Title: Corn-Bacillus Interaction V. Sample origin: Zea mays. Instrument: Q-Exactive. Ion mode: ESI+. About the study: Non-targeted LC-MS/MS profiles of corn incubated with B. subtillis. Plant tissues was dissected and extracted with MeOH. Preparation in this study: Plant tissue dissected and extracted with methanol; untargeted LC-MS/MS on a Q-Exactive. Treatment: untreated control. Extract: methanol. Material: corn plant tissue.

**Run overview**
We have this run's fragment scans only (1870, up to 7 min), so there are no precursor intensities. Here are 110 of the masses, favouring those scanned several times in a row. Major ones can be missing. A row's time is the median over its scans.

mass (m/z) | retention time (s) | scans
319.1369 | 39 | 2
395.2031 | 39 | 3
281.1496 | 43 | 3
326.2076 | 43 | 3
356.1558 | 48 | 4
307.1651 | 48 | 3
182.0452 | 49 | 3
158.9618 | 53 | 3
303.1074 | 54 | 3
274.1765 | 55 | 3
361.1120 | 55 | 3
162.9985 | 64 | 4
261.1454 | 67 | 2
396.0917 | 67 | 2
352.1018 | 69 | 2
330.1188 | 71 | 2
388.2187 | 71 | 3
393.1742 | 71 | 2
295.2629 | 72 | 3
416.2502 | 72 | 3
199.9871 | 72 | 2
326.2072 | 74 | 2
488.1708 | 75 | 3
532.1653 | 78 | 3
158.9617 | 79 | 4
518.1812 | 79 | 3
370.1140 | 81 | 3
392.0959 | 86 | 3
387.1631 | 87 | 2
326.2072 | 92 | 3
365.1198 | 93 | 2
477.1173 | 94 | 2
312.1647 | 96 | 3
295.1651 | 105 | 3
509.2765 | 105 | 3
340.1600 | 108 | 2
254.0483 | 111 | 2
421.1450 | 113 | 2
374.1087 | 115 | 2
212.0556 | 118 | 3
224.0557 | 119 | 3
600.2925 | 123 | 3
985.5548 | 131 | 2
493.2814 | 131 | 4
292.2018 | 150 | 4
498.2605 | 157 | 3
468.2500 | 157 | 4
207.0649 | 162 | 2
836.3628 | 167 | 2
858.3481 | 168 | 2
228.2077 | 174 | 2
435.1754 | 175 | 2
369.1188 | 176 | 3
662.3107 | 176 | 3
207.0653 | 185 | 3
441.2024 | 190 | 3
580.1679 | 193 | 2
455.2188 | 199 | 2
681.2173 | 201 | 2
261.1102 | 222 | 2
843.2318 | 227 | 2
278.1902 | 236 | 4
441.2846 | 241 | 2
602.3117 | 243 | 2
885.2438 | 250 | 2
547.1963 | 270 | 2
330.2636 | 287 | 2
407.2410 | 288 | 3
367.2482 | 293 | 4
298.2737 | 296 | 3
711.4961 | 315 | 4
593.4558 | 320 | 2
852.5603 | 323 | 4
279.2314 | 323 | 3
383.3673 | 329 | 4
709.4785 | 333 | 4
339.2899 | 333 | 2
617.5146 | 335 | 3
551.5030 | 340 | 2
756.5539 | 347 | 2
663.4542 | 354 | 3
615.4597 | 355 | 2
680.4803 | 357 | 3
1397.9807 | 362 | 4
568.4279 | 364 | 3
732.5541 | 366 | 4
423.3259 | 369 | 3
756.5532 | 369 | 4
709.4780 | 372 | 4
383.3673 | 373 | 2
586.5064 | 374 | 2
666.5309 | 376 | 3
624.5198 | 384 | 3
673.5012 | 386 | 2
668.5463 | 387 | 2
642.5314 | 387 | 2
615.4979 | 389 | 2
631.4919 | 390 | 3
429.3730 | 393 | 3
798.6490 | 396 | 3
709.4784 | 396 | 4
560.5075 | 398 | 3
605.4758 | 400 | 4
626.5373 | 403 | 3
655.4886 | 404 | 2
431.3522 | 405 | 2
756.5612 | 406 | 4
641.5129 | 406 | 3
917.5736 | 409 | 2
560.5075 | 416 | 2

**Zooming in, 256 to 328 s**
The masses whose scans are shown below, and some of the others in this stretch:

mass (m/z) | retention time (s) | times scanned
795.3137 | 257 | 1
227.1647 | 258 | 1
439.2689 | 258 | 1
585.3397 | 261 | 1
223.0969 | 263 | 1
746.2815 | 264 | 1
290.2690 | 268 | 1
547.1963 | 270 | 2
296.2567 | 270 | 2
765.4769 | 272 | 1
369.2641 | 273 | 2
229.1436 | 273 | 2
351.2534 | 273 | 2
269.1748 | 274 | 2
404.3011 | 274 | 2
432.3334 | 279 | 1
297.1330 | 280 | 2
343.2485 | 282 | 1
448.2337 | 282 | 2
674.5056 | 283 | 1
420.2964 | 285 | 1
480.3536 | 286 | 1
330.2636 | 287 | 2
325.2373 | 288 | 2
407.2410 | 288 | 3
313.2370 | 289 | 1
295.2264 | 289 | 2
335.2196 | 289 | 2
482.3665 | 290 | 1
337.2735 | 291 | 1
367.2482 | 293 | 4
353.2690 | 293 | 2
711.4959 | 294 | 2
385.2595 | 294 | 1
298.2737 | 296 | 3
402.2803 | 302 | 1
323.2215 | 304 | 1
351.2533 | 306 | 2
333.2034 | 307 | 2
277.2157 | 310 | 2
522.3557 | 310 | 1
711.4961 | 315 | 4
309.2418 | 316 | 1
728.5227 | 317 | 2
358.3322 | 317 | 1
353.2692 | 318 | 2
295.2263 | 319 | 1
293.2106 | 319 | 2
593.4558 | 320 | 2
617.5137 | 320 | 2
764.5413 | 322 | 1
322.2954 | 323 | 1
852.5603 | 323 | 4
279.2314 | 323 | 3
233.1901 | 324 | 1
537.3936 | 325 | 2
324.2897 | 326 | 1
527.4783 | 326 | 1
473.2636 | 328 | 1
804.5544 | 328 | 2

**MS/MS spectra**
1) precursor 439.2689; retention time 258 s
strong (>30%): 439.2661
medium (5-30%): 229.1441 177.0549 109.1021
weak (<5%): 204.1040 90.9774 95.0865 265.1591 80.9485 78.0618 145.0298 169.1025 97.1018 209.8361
Best ion formula, uncertain: C20H35N6O5+. The call may need more than this one scan.
Fragment ions: 95.0865 C7H11+ | 97.1018 C7H13+ | 109.1021 C8H13+ | 177.0549 C10H9O3+ | 439.2661 precursor

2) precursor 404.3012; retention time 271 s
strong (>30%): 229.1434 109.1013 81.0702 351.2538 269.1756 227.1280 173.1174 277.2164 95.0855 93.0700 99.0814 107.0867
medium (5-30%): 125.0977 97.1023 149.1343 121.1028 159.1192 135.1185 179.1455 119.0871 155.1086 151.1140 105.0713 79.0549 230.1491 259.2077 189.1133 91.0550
Likely formula C21H38O6 ([M+NH4]+, ion C21H42NO6+).
Fragment ions: 79.0549 C6H7+ | 81.0702 C6H9+ | 91.0550 C7H7+ | 93.0700 C7H9+ | 95.0855 C7H11+ | 97.1023 C7H13+ | 99.0814 C6H11O+ | 109.1013 C8H13+ | 173.1174 C9H17O3+ | 189.1133 C9H17O4+ | 229.1434 C12H21O4+ | 277.2164 C18H29O2+ | 351.2538 C21H35O4+ loss of 2 H2O + NH3

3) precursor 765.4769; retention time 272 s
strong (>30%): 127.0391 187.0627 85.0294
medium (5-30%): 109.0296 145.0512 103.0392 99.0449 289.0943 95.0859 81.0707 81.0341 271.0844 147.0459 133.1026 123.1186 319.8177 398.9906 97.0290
Composition C42H69O12+; not identified further.
Fragment ions: 81.0341 C5H5O+ | 81.0707 C6H9+ | 85.0294 C4H5O2+ | 95.0859 C7H11+ | 97.0290 C5H5O2+ | 99.0449 C5H7O2+ | 103.0392 C4H7O3+ | 127.0391 C6H7O3+

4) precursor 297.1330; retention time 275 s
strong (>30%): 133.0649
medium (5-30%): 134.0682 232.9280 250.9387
Likely formula C15H20O6 ([M+H]+, ion C15H21O6+).
Fragment ions: 133.0649 C9H9O+

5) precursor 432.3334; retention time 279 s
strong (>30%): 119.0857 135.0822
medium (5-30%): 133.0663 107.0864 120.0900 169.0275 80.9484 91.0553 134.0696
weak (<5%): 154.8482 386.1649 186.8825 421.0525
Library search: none. No confident formula. By mass alone: 119.0857 C9H11+, 107.0864 C8H11+, 91.0553 C7H7+.

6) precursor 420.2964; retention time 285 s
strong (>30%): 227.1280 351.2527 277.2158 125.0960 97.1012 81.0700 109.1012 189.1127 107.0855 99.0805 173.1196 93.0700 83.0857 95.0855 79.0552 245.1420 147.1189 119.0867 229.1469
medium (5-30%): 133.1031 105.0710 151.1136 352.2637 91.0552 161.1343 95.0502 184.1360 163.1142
Best ion formula, uncertain: C21H42NO7+.
Fragment ions: 79.0552 C6H7+ | 81.0700 C6H9+ | 83.0857 C6H11+ | 91.0552 C7H7+ | 93.0700 C7H9+ | 95.0502 C6H7O+ | 95.0855 C7H11+ | 97.1012 C7H13+ | 99.0805 C6H11O+ | 105.0710 C8H9+ | 107.0855 C8H11+ | 109.1012 C8H13+ | 125.0960 C8H13O+ | 173.1196 C12H15N+• | 189.1127 C9H17O4+ | 227.1280 C12H19O4+ | 229.1469 C15H19NO+• | 277.2158 C18H29O2+

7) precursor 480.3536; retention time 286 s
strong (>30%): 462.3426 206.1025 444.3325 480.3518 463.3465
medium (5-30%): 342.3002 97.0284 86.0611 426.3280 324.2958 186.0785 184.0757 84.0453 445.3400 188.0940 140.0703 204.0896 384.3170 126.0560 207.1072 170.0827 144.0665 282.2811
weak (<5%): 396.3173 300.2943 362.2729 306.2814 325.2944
Likely formula C24H49NO8 ([M+H]+, ion C24H50NO8+).
Fragment ions: 84.0453 C4H6NO+ | 86.0611 C4H8NO+ | 97.0284 C5H5O2+ | 126.0560 C6H8NO2+ | 140.0703 C7H10NO2+ | 144.0665 C6H10NO3+ | 184.0757 C12H10NO+ | 206.1025 C8H16NO5+ | 282.2811 C18H36NO+ | 342.3002 C20H40NO3+ | 444.3325 C24H46NO6+ loss of 2 H2O | 462.3426 C24H48NO7+ loss of H2O | 480.3518 precursor

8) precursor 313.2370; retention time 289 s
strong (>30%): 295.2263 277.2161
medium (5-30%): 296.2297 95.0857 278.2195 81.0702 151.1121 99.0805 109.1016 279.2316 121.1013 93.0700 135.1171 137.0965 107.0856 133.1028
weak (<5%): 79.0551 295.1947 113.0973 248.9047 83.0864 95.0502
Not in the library, but it fragments like FA 18:2;O offset by +15.9949 = +O. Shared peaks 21, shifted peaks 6. Likely C18H32O4, observed as [M+H]+. Treat the relationship as a lead only.
Fragment ions: 79.0551 C6H7+ | 81.0702 C6H9+ | 83.0864 C6H11+ | 93.0700 C7H9+ | 95.0502 C6H7O+ | 95.0857 C7H11+ | 99.0805 C6H11O+ | 107.0856 C8H11+ | 109.1016 C8H13+ | 121.1013 C9H13+ | 135.1171 C10H15+ | 137.0965 C9H13O+ | 151.1121 C10H15O+ | 277.2161 C18H29O2+ loss of 2 H2O | 295.2263 C18H31O3+ loss of H2O

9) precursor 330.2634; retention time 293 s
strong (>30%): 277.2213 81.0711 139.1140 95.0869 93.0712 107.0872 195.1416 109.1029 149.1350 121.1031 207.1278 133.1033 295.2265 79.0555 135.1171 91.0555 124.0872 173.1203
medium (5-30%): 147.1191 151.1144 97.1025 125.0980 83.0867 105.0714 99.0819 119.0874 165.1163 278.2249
Elutes with scan 8, and together they fit one molecule, C18H32O4, as [M+H]+ there and [M+NH4]+ here. So this ion is probably C18H36NO4+.

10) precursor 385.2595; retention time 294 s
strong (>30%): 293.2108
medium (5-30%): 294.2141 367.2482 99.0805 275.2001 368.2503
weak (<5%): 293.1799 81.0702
A weak lead: MG 18:3;O2, C21H36O6, [M+H]+.
Fragment ions: 81.0702 C6H9+ | 99.0805 C6H11O+ | 275.2001 C18H27O2+ | 293.2108 C18H29O3+ loss of C3H8O3 | 367.2482 C21H35O5+ loss of H2O

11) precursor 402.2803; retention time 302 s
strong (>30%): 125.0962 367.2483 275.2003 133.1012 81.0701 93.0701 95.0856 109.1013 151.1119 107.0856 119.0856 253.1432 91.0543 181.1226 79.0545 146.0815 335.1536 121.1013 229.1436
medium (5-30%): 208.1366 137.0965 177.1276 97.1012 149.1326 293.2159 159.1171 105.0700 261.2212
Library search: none. No confident formula. By mass alone: 159.1171 C12H15+, 149.1326 C11H17+, 146.0815 C6H12NO3+, 137.0965 C9H13O+, 133.1012 C10H13+, 121.1013 C9H13+, 119.0856 C9H11+, 109.1013 C8H13+, 107.0856 C8H11+, 105.0700 C8H9+, 97.1012 C7H13+, 95.0856 C7H11+, 93.0701 C7H9+, 91.0543 C7H7+, 81.0701 C6H9+, 79.0545 C6H7+. Commonly read as 91.0543 (benzyl or tropylium), though other structures fit.

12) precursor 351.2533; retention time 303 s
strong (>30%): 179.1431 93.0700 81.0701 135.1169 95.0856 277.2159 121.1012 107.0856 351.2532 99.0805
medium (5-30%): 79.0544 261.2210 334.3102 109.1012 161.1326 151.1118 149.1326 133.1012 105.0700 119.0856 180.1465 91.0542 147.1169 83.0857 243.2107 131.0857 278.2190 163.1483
Composition C21H35O4+; not identified further.
Fragment ions: 79.0544 C6H7+ | 81.0701 C6H9+ | 83.0857 C6H11+ | 91.0542 C7H7+ | 93.0700 C7H9+ | 95.0856 C7H11+ | 99.0805 C6H11O+ | 105.0700 C8H9+ | 107.0856 C8H11+ | 109.1012 C8H13+ | 119.0856 C9H11+ | 121.1012 C9H13+ | 131.0857 C10H11+ | 133.1012 C10H13+ | 135.1169 C10H15+ | 147.1169 C11H15+ | 149.1326 C11H17+ | 151.1118 C10H15O+ | 161.1326 C12H17+ | 163.1483 C12H19+ | 179.1431 C12H19O+ | 243.2107 C18H27+ | 261.2210 C18H29O+ loss of C3H6O3 | 277.2159 C18H29O2+ loss of C3H6O2 | 351.2532 precursor

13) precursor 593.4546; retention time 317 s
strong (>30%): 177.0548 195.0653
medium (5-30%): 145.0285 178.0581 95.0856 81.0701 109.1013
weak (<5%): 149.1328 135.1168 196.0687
Composition C39H61O4+; not identified further. Class: Steroids and steroid derivatives.
Fragment ions: 81.0701 C6H9+ | 95.0856 C7H11+ | 109.1013 C8H13+ | 135.1168 C10H15+ | 145.0285 C9H5O2+ | 149.1328 C11H17+ | 177.0548 C10H9O3+ | 195.0653 C10H11O4+

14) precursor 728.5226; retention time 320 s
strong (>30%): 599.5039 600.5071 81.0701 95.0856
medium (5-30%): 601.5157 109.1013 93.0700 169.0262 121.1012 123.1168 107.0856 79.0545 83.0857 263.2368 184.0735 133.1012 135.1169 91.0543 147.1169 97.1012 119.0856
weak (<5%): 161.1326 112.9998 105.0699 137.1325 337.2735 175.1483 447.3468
[M+NH4]+ of C40H71O8P; probably CCCCCC=CCC=CCCCCCCCC(=O)OCC(COP(=O)(O)OC)OC(=O)CCCCCCCC=CCC=CCCCCC or a near isomer.
Fragment ions: 79.0545 C6H7+ | 81.0701 C6H9+ | 83.0857 C6H11+ | 91.0543 C7H7+ | 93.0700 C7H9+ | 95.0856 C7H11+ | 97.1012 C7H13+ | 105.0699 C8H9+ | 107.0856 C8H11+ | 109.1013 C8H13+ | 112.9998 CH6O4P+ | 119.0856 C9H11+ | 121.1012 C9H13+ | 123.1168 C9H15+ | 133.1012 C10H13+ | 135.1169 C10H15+ | 137.1325 C10H17+ | 147.1169 C11H15+ | 161.1326 C12H17+ | 169.0262 C4H10O5P+ | 175.1483 C13H19+ | 184.0735 C5H15NO4P+ | 263.2368 C18H31O+ | 337.2735 C21H37O3+ | 447.3468 C28H47O4+ | 599.5039 C39H67O4+ | 601.5157 C39H69O4+

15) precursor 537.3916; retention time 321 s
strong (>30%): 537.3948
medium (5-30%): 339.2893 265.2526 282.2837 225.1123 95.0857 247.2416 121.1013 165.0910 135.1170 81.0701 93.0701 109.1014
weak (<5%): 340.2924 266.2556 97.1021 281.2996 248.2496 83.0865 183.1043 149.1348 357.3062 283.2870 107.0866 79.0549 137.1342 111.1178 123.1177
Best ion formula, uncertain: C35H53O4+. This scan alone may not settle the call.
Fragment ions: 79.0549 C6H7+ | 81.0701 C6H9+ | 83.0865 C6H11+ | 93.0701 C7H9+ | 95.0857 C7H11+ | 97.1021 C7H13+ | 107.0866 C8H11+ | 109.1014 C8H13+ | 111.1178 C8H15+ | 121.1013 C9H13+ | 123.1177 C9H15+ | 135.1170 C10H15+ | 165.0910 C10H13O2+ | 225.1123 C12H17O4+ | 247.2416 C18H31+ | 265.2526 C18H33O+ | 339.2893 C21H39O3+ | 537.3948 precursor

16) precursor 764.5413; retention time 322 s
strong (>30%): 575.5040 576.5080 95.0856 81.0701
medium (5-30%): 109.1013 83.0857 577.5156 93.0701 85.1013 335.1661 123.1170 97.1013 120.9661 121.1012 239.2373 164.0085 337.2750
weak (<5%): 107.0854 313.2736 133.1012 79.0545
[M+NH4]+ of PG 34:2, C40H75O10P (rule-based lipid annotation). Sum composition; the individual chains are not resolved.
Fragment ions: 79.0545 C6H7+ | 81.0701 C6H9+ | 83.0857 C6H11+ | 85.1013 C6H13+ | 93.0701 C7H9+ | 95.0856 C7H11+ | 97.1013 C7H13+ | 107.0854 C8H11+ | 109.1013 C8H13+ | 121.1012 C9H13+ | 123.1170 C9H15+ | 133.1012 C10H13+ | 239.2373 C16H31O+ | 313.2736 C19H37O3+ | 335.1661 C22H23O3+ | 337.2750 C21H37O3+ | 575.5040 C37H67O4+

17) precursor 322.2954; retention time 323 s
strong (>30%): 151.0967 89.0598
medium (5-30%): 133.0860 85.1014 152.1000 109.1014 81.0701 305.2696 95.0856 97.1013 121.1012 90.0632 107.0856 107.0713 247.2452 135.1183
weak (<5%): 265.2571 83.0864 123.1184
Tentatively 2-[2-(2-undecoxyethoxy)ethoxy]ethanol, CCCCCCCCCCCOCCOCCOCCO or a related isomer (C17H36O4, [M+NH4]+). Class: Organooxygen compounds.
Fragment ions: 81.0701 C6H9+ | 83.0864 C6H11+ | 85.1014 C6H13+ | 95.0856 C7H11+ | 97.1013 C7H13+ | 107.0713 C4H11O3+ | 107.0856 C8H11+ | 109.1014 C8H13+ | 121.1012 C9H13+ | 151.0967 C6H15O4+ | 305.2696 C17H37O4+ loss of NH3

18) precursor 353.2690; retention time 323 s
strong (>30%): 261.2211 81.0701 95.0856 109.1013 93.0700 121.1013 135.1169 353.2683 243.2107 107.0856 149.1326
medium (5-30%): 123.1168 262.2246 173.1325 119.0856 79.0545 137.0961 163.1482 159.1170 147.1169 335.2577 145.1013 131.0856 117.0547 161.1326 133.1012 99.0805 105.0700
A weak lead: MG 18:3, C21H36O4, [M+H]+.
Fragment ions: 79.0545 C6H7+ | 81.0701 C6H9+ | 93.0700 C7H9+ | 95.0856 C7H11+ | 99.0805 C6H11O+ | 105.0700 C8H9+ | 107.0856 C8H11+ | 109.1013 C8H13+ | 117.0547 C5H9O3+ | 119.0856 C9H11+ | 121.1013 C9H13+ | 123.1168 C9H15+ | 131.0856 C10H11+ | 133.1012 C10H13+ | 135.1169 C10H15+ | 137.0961 C9H13O+ | 145.1013 C11H13+ | 147.1169 C11H15+ | 149.1326 C11H17+ | 159.1170 C12H15+ | 161.1326 C12H17+ | 163.1482 C12H19+ | 173.1325 C13H17+ | 243.2107 C18H27+ | 261.2211 C18H29O+ loss of C3H8O3 | 335.2577 C21H35O3+ loss of H2O | 353.2683 precursor

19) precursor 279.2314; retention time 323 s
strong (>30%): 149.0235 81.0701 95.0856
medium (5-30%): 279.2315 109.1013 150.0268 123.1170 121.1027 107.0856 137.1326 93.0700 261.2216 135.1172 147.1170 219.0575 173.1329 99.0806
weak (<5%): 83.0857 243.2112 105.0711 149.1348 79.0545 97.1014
Composition C18H31O2+; not identified further.

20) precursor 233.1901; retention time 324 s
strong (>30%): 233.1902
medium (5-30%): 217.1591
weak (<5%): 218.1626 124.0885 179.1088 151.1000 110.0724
Best ion formula, uncertain: C16H25O+.
Fragment ions: 217.1591 C15H21O+ loss of CH4 | 233.1902 precursor
Ranked candidates for C16H24O [M+H]+: 1-(3,5-ditert-butylphenyl)ethanone, CC(=O)c1cc(C(C)(C)C)cc(C(C)(C)C)c1, p=16% | none of these, p=84%

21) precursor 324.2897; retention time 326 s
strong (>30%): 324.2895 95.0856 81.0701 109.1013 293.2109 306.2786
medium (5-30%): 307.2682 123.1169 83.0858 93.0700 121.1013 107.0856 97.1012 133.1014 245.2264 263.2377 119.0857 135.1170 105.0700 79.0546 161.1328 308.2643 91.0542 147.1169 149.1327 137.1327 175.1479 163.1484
Composition C20H38NO2+; not identified further.
Fragment ions: 79.0546 C6H7+ | 81.0701 C6H9+ | 83.0858 C6H11+ | 91.0542 C7H7+ | 93.0700 C7H9+ | 95.0856 C7H11+ | 97.1012 C7H13+ | 105.0700 C8H9+ | 107.0856 C8H11+ | 109.1013 C8H13+ | 119.0857 C9H11+ | 121.1013 C9H13+ | 123.1169 C9H15+ | 133.1014 C10H13+ | 135.1170 C10H15+ | 137.1327 C10H17+ | 147.1169 C11H15+ | 149.1327 C11H17+ | 161.1328 C12H17+ | 163.1484 C12H19+ | 175.1479 C13H19+ | 245.2264 C18H29+ | 263.2377 C18H31O+ loss of C2H7NO | 306.2786 C20H36NO+ loss of H2O | 324.2895 precursor

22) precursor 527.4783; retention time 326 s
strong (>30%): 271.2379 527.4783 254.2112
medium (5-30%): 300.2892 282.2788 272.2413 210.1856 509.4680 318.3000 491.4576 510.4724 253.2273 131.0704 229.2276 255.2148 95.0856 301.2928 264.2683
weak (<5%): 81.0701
Likely formula C31H62N2O4 ([M+H]+, ion C31H63N2O4+).
Fragment ions: 81.0701 C6H9+ | 95.0856 C7H11+ | 131.0704 C6H11O3+ | 210.1856 C13H24NO+ | 229.2276 C13H29N2O+ | 253.2273 C15H29N2O+ | 254.2112 C15H28NO2+ | 264.2683 C18H34N+ | 271.2379 C15H31N2O2+ | 282.2788 C18H36NO+ | 300.2892 C18H38NO2+ | 318.3000 C18H40NO3+ | 491.4576 C31H59N2O2+ loss of 2 H2O | 509.4680 C31H61N2O3+ loss of H2O | 527.4783 precursor

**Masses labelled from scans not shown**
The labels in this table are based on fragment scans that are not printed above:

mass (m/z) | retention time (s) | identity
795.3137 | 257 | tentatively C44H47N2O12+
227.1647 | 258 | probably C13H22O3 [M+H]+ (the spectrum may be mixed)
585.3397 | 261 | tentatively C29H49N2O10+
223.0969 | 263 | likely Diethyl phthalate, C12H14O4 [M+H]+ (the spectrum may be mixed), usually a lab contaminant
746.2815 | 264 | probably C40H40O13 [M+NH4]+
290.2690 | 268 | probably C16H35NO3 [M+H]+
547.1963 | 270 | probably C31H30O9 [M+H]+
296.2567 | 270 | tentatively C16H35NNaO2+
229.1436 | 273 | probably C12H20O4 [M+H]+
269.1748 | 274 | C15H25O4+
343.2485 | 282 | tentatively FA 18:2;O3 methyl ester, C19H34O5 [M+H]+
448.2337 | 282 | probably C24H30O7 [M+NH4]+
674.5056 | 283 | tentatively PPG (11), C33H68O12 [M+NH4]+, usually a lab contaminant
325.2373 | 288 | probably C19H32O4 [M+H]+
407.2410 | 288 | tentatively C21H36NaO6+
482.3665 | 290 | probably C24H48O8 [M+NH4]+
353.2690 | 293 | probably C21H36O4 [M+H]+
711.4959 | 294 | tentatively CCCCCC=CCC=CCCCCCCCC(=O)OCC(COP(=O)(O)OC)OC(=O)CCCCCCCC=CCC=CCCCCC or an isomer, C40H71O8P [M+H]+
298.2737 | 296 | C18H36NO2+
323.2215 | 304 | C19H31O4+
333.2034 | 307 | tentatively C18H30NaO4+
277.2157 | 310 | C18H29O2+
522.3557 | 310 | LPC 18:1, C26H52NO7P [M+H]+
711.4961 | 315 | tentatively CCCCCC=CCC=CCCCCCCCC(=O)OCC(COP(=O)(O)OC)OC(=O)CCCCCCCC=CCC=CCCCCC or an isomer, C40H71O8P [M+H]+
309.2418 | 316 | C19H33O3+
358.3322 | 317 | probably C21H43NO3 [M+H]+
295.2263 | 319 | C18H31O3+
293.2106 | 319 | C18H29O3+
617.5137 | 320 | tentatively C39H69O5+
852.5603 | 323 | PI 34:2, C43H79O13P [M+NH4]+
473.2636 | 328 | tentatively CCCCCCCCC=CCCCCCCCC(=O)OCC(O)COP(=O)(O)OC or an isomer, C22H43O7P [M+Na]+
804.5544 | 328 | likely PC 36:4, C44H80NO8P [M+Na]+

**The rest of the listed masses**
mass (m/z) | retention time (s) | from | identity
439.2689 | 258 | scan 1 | tentatively C20H35N6O5+
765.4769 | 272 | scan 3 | C42H69O12+
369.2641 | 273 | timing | probably [M+H-H2O]+ of the molecule that gives 404.3011 (C21H38O6)
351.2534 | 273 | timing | probably [M+H-2H2O]+ of the molecule that gives 404.3011 (C21H38O6)
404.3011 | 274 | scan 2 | probably C21H38O6 [M+NH4]+
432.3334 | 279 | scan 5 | no label
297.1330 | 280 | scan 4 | probably C15H20O6 [M+H]+
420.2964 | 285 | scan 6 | tentatively C21H42NO7+
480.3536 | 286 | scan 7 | probably C24H49NO8 [M+H]+
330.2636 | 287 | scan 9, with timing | probably [M+NH4]+ of the molecule that gives 313.2370 (C18H32O4)
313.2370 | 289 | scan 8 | probably C18H32O4 [M+H]+
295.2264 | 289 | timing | probably [M+H-H2O]+ of the molecule that gives 313.2370 (C18H32O4)
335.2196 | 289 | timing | probably [M+Na]+ of the molecule that gives 313.2370 (C18H32O4)
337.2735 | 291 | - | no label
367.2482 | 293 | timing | probably [M+H-H2O]+ of the molecule that gives 385.2595 (tentatively MG 18:3;O2)
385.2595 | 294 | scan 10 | tentatively MG 18:3;O2, C21H36O6 [M+H]+
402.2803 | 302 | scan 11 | no label
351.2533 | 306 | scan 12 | C21H35O4+
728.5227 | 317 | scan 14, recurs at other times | likely CCCCCC=CCC=CCCCCCCCC(=O)OCC(COP(=O)(O)OC)OC(=O)CCCCCCCC=CCC=CCCCCC or an isomer, C40H71O8P [M+NH4]+ (perhaps background, or a peak's tail)
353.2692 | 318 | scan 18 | tentatively MG 18:3, C21H36O4 [M+H]+
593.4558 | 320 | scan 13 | C39H61O4+
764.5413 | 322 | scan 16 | PG 34:2 or its isomer BMP, C40H75O10P [M+NH4]+
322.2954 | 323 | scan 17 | tentatively 2-[2-(2-undecoxyethoxy)ethoxy]ethanol or an isomer, C17H36O4 [M+NH4]+, usually a lab contaminant
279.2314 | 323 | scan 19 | probably C18H31O2+
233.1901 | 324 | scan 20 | tentatively C16H25O+
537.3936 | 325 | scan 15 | tentatively C35H53O4+
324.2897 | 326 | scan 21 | C20H38NO2+
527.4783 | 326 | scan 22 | probably C31H62N2O4 [M+H]+

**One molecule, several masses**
- At 274 s, 3 masses probably come from one molecule, C21H38O6: 404.3011 [M+NH4]+, 369.2641 [M+H-H2O]+ and 351.2534 [M+H-2H2O]+.
- At 289 s, 4 masses probably come from one molecule, C18H32O4: 313.2370 [M+H]+, 335.2196 [M+Na]+, 330.2636 [M+NH4]+ and 295.2264 [M+H-H2O]+.
- At 294 s, 2 masses probably come from one molecule, tentatively MG 18:3;O2 (C21H36O6): 385.2595 [M+H]+ and 367.2482 [M+H-H2O]+.